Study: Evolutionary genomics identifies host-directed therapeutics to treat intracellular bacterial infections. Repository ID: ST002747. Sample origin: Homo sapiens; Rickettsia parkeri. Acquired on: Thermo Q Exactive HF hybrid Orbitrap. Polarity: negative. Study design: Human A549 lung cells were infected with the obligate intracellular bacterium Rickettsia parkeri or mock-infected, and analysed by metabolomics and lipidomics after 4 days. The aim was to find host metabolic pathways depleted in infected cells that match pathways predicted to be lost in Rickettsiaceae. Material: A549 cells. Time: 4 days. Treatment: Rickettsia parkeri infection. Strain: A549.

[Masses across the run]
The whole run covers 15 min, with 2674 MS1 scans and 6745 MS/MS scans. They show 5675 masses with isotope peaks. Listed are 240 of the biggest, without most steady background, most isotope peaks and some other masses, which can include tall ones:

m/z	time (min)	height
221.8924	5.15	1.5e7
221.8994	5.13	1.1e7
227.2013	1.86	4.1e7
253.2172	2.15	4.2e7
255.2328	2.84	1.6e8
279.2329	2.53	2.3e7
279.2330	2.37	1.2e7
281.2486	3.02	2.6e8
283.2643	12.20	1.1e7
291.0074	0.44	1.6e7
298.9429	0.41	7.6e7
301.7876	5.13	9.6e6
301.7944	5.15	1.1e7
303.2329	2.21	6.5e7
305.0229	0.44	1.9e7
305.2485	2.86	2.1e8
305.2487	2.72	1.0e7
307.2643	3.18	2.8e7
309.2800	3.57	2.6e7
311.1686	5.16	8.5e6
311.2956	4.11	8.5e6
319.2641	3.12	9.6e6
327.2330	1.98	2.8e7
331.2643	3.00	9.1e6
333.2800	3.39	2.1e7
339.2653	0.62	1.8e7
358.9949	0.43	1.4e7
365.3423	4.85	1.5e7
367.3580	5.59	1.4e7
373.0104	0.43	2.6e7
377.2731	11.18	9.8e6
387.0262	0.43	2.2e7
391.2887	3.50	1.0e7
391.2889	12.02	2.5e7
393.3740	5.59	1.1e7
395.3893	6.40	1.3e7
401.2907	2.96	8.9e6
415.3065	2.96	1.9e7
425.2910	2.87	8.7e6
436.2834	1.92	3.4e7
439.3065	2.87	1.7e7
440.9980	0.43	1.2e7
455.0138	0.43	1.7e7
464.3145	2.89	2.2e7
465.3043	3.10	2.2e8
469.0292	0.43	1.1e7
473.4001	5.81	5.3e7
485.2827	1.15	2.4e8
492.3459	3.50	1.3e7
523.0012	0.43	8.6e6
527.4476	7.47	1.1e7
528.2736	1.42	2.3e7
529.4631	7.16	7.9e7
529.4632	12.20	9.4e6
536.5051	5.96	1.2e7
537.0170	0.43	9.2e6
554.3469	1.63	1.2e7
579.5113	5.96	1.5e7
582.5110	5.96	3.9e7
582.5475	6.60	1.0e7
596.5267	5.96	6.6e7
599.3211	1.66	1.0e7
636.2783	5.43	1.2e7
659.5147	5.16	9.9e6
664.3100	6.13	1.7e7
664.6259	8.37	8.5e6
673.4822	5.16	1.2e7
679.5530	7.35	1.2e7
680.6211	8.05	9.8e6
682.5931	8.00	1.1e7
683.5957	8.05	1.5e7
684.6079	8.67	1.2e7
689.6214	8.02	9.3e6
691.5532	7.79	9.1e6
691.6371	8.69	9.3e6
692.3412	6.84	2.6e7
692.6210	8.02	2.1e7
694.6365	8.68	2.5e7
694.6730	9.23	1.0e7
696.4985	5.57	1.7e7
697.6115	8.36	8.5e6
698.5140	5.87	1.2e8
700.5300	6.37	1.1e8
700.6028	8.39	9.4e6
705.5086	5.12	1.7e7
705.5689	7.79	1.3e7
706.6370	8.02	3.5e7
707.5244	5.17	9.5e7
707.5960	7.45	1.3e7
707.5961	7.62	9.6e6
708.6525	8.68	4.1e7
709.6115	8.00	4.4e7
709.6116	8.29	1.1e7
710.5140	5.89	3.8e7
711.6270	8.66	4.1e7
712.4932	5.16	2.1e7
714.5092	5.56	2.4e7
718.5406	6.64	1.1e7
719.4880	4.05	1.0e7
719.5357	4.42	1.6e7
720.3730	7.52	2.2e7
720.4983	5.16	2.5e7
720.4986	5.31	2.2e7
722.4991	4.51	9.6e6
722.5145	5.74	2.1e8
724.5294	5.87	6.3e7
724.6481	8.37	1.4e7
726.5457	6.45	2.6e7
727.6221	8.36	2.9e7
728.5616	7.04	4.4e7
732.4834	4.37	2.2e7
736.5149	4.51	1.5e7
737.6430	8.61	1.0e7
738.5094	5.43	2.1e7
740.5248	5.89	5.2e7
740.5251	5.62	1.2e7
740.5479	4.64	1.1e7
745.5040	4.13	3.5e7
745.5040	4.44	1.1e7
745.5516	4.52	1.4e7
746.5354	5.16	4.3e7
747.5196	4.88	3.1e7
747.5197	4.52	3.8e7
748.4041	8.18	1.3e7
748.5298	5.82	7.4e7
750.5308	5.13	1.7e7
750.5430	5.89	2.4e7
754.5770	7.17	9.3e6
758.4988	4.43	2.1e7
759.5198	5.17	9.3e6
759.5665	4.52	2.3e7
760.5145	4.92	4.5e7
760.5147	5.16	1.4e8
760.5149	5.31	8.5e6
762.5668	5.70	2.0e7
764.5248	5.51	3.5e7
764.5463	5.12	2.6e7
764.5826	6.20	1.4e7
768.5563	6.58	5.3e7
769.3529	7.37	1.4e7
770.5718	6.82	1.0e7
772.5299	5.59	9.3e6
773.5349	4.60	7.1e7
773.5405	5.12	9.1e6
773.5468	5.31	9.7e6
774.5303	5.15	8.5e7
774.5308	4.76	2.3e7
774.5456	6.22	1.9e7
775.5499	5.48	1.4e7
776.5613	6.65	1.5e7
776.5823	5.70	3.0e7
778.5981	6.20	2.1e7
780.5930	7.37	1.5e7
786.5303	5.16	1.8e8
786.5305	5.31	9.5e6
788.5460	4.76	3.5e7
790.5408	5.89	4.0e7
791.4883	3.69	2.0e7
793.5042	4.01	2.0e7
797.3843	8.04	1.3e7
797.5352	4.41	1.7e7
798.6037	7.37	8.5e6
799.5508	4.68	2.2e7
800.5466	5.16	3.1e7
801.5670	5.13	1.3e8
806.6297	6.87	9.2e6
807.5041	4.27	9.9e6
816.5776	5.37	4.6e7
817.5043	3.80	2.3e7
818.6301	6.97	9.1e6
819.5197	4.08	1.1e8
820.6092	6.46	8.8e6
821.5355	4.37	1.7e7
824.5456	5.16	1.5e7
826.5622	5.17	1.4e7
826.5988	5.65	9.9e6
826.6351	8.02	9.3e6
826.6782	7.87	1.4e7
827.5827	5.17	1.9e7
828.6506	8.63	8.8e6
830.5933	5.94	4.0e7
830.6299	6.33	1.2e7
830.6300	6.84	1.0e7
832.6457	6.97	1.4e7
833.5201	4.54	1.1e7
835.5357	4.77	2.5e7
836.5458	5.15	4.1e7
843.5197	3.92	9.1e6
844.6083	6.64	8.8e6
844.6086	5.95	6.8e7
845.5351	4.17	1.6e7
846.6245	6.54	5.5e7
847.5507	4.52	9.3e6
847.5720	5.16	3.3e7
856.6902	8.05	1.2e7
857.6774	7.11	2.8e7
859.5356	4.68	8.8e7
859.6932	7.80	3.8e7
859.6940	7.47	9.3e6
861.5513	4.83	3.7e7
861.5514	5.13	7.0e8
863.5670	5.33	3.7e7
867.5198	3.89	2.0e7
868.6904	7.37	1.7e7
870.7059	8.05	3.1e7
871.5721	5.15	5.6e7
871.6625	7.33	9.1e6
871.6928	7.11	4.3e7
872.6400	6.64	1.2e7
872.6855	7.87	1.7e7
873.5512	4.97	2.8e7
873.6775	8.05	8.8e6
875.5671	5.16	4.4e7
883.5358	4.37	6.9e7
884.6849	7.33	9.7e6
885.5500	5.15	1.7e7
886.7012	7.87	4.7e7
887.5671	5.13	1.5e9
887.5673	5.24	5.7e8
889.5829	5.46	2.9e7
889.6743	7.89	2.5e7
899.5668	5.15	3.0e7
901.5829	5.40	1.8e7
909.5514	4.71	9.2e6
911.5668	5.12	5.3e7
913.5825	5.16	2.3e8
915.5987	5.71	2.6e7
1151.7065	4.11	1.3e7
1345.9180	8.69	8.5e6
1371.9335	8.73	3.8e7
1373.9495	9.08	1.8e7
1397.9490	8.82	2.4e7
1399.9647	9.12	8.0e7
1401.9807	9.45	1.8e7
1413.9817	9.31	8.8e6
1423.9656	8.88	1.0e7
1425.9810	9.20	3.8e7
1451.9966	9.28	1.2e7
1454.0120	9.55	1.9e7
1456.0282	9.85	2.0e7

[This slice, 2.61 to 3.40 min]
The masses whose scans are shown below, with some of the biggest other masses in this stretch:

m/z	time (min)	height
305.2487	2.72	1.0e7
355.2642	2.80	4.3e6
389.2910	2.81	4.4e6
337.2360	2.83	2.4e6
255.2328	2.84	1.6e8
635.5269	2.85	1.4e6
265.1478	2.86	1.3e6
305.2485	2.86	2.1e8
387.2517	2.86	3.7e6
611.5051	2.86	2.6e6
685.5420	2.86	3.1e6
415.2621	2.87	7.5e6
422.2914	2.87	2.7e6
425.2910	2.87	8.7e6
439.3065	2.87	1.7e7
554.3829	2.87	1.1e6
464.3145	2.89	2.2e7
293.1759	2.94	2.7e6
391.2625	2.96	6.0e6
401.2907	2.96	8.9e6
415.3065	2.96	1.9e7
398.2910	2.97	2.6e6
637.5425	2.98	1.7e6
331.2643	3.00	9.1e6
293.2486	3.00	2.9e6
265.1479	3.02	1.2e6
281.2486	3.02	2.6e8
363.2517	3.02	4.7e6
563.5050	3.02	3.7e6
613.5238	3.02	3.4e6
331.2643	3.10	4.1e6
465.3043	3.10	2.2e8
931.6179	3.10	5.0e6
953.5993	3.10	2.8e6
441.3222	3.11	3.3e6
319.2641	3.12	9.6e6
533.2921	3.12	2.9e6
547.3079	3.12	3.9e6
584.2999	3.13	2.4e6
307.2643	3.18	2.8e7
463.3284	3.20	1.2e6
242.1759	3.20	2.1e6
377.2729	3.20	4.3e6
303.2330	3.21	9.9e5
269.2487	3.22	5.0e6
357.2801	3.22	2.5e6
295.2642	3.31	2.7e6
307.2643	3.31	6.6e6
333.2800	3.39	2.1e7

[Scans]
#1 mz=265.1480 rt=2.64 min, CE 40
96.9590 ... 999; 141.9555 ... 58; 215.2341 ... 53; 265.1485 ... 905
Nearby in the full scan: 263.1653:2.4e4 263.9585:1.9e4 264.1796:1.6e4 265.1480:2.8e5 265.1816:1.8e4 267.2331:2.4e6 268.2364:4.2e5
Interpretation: [M-H]- of C12H26O4S; probably Dodecyl sulfate, CCCCCCCCCCCCOS(=O)(=O)O or a near isomer. A better scan would help confirm this.
Peaks: 96.9590 = HO4S-; 265.1485 = C12H25O4S- precursor

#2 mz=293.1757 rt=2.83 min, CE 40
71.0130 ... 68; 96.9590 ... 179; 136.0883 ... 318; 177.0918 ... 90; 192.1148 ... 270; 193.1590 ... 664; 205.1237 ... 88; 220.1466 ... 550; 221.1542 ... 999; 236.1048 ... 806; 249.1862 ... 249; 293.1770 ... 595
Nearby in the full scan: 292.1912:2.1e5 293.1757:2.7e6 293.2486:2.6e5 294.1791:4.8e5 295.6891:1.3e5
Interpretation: Neutral losses: CO2 to 249.1862. No formula scored well. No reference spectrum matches.

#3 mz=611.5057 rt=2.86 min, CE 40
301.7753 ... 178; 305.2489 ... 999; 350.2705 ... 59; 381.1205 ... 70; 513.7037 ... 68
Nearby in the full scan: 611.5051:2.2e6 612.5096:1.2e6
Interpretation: Composition C40H67O4-; not identified further.
Peaks: 305.2489 = C20H33O2-

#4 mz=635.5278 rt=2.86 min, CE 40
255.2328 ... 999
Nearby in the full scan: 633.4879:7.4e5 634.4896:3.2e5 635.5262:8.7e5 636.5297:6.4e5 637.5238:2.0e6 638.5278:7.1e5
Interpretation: Best ion formula, uncertain: C39H71O6-. A better scan would help confirm this.
Peaks: 255.2328 = C16H31O2-

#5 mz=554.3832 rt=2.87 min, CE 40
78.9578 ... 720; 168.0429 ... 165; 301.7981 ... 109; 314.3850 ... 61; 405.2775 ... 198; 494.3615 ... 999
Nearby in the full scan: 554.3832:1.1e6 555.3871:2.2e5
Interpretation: A weak lead: LPC O-18:0, C26H56NO6P, [M+HCOO]-.
Peaks: 168.0429 = C4H11NO4P-; 405.2775 = C21H42O5P-; 494.3615 = C25H53NO6P-

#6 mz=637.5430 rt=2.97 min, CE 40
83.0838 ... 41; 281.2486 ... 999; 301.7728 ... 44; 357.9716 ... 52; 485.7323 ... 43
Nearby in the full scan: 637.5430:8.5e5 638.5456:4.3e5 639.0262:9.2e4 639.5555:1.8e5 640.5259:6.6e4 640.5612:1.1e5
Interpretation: Composition C39H73O6-; not identified further.
Peaks: 281.2486 = C18H33O2-

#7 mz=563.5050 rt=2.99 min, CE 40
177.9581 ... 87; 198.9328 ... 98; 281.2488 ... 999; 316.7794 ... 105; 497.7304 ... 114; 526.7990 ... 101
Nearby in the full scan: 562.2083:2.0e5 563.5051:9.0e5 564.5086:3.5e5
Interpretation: Composition C36H67O4-; not identified further.
Peaks: 281.2488 = C18H33O2-

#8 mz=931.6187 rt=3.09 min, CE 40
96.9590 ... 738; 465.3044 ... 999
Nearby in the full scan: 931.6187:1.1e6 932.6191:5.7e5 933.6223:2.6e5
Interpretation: Composition C54H91O8S2-; not identified further. Another ion of the same compound would help confirm this.
Peaks: 96.9590 = HO4S-; 465.3044 = C27H45O4S-

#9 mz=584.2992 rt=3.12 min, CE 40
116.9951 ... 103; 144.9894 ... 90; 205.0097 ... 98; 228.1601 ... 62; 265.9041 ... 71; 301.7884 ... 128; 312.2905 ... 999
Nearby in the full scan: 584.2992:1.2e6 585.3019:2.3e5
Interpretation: Formula candidates: C31H42N3O8- 0.48. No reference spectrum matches.

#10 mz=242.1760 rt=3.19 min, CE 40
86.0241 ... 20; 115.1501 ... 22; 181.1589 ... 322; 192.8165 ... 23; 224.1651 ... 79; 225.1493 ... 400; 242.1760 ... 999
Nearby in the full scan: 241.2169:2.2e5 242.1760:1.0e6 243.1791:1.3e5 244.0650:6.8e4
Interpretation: Likely formula C13H25NO3 ([M-H]-, ion C13H24NO3-).
Peaks: 86.0241 = C3H4NO2-; 181.1589 = C12H21O-; 224.1651 = C13H22NO2-; 225.1493 = C13H21O3-; 242.1760 = C13H24NO3- precursor
Chance of each structure for C13H25NO3 [M-H]-: 13-amino-13-oxotridecanoic acid, NC(=O)CCCCCCCCCCCC(=O)O (in silico) 0.17; none of these 0.83

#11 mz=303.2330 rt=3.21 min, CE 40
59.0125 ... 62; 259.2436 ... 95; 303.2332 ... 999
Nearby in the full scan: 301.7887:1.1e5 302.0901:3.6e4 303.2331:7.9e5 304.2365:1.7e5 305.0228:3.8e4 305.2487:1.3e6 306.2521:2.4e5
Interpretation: Likely formula C20H32O2 ([M-H]-, ion C20H31O2-). A better scan would help confirm this.
Peaks: 259.2436 = C19H31-; 303.2332 = C20H31O2- precursor

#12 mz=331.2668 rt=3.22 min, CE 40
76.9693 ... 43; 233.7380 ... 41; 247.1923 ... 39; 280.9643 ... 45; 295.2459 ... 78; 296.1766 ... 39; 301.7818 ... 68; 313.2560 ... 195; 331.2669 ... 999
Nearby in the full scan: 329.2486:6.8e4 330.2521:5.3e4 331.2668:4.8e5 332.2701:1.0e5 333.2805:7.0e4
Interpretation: Neutral losses: H2O to 313.2560, 2 H2O to 295.2459. No formula scored well. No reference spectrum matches.

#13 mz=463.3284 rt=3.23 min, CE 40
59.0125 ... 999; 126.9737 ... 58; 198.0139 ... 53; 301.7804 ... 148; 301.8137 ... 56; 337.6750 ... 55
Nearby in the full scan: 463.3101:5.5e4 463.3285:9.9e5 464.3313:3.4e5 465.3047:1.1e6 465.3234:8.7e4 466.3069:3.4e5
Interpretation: Best ion formula, uncertain: C24H47O8-. A better scan would help confirm this.

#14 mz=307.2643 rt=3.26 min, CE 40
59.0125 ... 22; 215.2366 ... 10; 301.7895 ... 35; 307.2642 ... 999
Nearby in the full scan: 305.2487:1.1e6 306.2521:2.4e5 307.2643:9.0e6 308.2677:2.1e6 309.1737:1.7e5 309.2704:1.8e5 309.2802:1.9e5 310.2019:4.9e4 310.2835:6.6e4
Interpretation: Best ion formula, uncertain: C20H35O2-. A better scan would help confirm this.

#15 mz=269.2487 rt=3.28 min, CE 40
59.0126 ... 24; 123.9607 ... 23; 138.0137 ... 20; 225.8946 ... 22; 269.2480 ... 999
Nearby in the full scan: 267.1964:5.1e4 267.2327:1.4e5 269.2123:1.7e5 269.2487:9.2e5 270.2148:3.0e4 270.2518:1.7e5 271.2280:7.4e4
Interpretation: Best ion formula, uncertain: C17H33O2-. A better scan would help confirm this.

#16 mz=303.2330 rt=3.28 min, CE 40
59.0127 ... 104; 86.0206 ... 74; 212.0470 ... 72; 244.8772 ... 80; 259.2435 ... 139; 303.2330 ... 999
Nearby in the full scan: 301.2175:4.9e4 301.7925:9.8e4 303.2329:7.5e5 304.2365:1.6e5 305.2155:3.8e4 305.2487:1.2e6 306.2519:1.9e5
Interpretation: Composition C20H31O2-; not identified further. A better scan would help confirm this.

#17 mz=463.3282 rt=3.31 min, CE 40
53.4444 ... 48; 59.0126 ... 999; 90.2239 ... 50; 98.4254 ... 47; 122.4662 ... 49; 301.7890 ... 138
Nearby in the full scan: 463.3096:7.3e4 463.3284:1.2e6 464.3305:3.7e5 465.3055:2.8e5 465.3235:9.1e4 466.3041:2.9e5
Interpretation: Best ion formula, uncertain: C24H47O8-. A better scan would help confirm this.

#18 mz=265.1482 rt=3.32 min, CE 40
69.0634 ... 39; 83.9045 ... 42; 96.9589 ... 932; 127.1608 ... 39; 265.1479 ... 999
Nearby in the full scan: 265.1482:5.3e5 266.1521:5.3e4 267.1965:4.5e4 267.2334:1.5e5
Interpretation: Best ion formula, uncertain: C12H25O4S-.

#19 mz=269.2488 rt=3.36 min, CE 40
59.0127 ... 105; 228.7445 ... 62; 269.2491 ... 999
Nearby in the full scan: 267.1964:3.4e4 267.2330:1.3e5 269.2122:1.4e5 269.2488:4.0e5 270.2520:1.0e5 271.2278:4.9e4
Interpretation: Best ion formula, uncertain: C17H33O2-. A better scan would help confirm this.

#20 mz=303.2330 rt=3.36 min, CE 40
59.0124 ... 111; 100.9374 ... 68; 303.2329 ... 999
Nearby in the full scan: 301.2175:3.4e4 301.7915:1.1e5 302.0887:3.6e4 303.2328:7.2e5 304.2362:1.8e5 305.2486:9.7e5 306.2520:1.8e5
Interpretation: Composition C20H31O2-; not identified further. A better scan would help confirm this.

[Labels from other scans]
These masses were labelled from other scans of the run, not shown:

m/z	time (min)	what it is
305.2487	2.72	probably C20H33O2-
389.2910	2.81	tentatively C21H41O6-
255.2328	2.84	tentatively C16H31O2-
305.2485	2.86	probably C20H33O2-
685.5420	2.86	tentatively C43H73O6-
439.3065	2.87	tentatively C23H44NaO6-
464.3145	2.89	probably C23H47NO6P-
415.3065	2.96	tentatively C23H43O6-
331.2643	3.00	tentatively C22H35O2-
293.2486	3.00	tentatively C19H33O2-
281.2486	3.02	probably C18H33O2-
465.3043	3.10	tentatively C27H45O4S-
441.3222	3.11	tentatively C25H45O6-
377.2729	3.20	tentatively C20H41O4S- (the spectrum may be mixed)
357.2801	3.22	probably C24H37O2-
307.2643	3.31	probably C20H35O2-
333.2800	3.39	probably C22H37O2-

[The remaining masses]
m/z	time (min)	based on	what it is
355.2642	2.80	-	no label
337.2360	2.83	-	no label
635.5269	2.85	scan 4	tentatively C39H71O6-
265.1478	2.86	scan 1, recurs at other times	likely Dodecyl sulfate or an isomer, C12H26O4S [M-H]-, usually a lab contaminant (perhaps background, or a peak's tail)
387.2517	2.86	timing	probably [M-H+CH3COONa]- of the molecule that gives 305.2485 (C20H34O2)
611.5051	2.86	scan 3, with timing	probably [2M-H]- of the molecule that gives 305.2485 (C20H34O2)
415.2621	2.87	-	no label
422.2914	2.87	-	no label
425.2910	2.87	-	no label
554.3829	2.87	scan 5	tentatively LPC O-18:0, C26H56NO6P [M+HCOO]-
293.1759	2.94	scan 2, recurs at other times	no label (perhaps background, or a peak's tail)
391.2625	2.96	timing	probably [M+Cl]- of the molecule that gives 415.3065 (tentatively C21H40O4)
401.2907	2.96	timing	probably [M+HCOO]- of the molecule that gives 415.3065 (tentatively C21H40O4)
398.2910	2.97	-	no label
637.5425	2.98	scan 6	C39H73O6-
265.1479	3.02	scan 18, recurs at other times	tentatively C12H25O4S- (perhaps background, or a peak's tail)
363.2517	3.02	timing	probably [M-H+CH3COONa]- of the molecule that gives 281.2486 (C18H34O2)
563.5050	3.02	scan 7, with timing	probably [2M-H]- of the molecule that gives 281.2486 (C18H34O2)
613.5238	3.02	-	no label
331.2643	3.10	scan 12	no label
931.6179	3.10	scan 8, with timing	probably [2M-H]- of the molecule that gives 465.3043 (tentatively C27H46O4S)
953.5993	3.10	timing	probably [2M+Na-2H]- of the molecule that gives 465.3043 (tentatively C27H46O4S)
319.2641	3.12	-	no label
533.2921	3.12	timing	probably [M-H+HCOONa]- of the molecule that gives 465.3043 (tentatively C27H46O4S)
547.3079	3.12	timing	probably [M-H+CH3COONa]- of the molecule that gives 465.3043 (tentatively C27H46O4S)
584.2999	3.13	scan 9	no label
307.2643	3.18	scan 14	tentatively C20H35O2-
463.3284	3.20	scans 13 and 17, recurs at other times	tentatively C24H47O8- (perhaps background, or a peak's tail)
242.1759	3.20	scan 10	probably C13H25NO3 [M-H]-
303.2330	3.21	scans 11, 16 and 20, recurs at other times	probably C20H32O2 [M-H]- (perhaps background, or a peak's tail)
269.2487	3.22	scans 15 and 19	tentatively C17H33O2-
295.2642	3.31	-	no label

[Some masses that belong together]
- At 2.86 min, 3 masses probably come from one molecule, C20H34O2: 305.2485 [M-H]-, 387.2517 [M-H+CH3COONa]- and 611.5051 [2M-H]-.
- At 2.96 min, 3 masses probably come from one molecule, C21H40O4: 415.3065 [M+CH3COO]-, 401.2907 [M+HCOO]- and 391.2625 [M+Cl]-.
- At 3.02 min, 3 masses probably come from one molecule, C18H34O2: 281.2486 [M-H]-, 363.2517 [M-H+CH3COONa]- and 563.5050 [2M-H]-.
- At 3.10 min, 5 masses probably come from one molecule, C27H46O4S: 465.3043 [M-H]-, 533.2921 [M-H+HCOONa]-, 547.3079 [M-H+CH3COONa]-, 931.6179 [2M-H]- and 953.5993 [2M+Na-2H]-.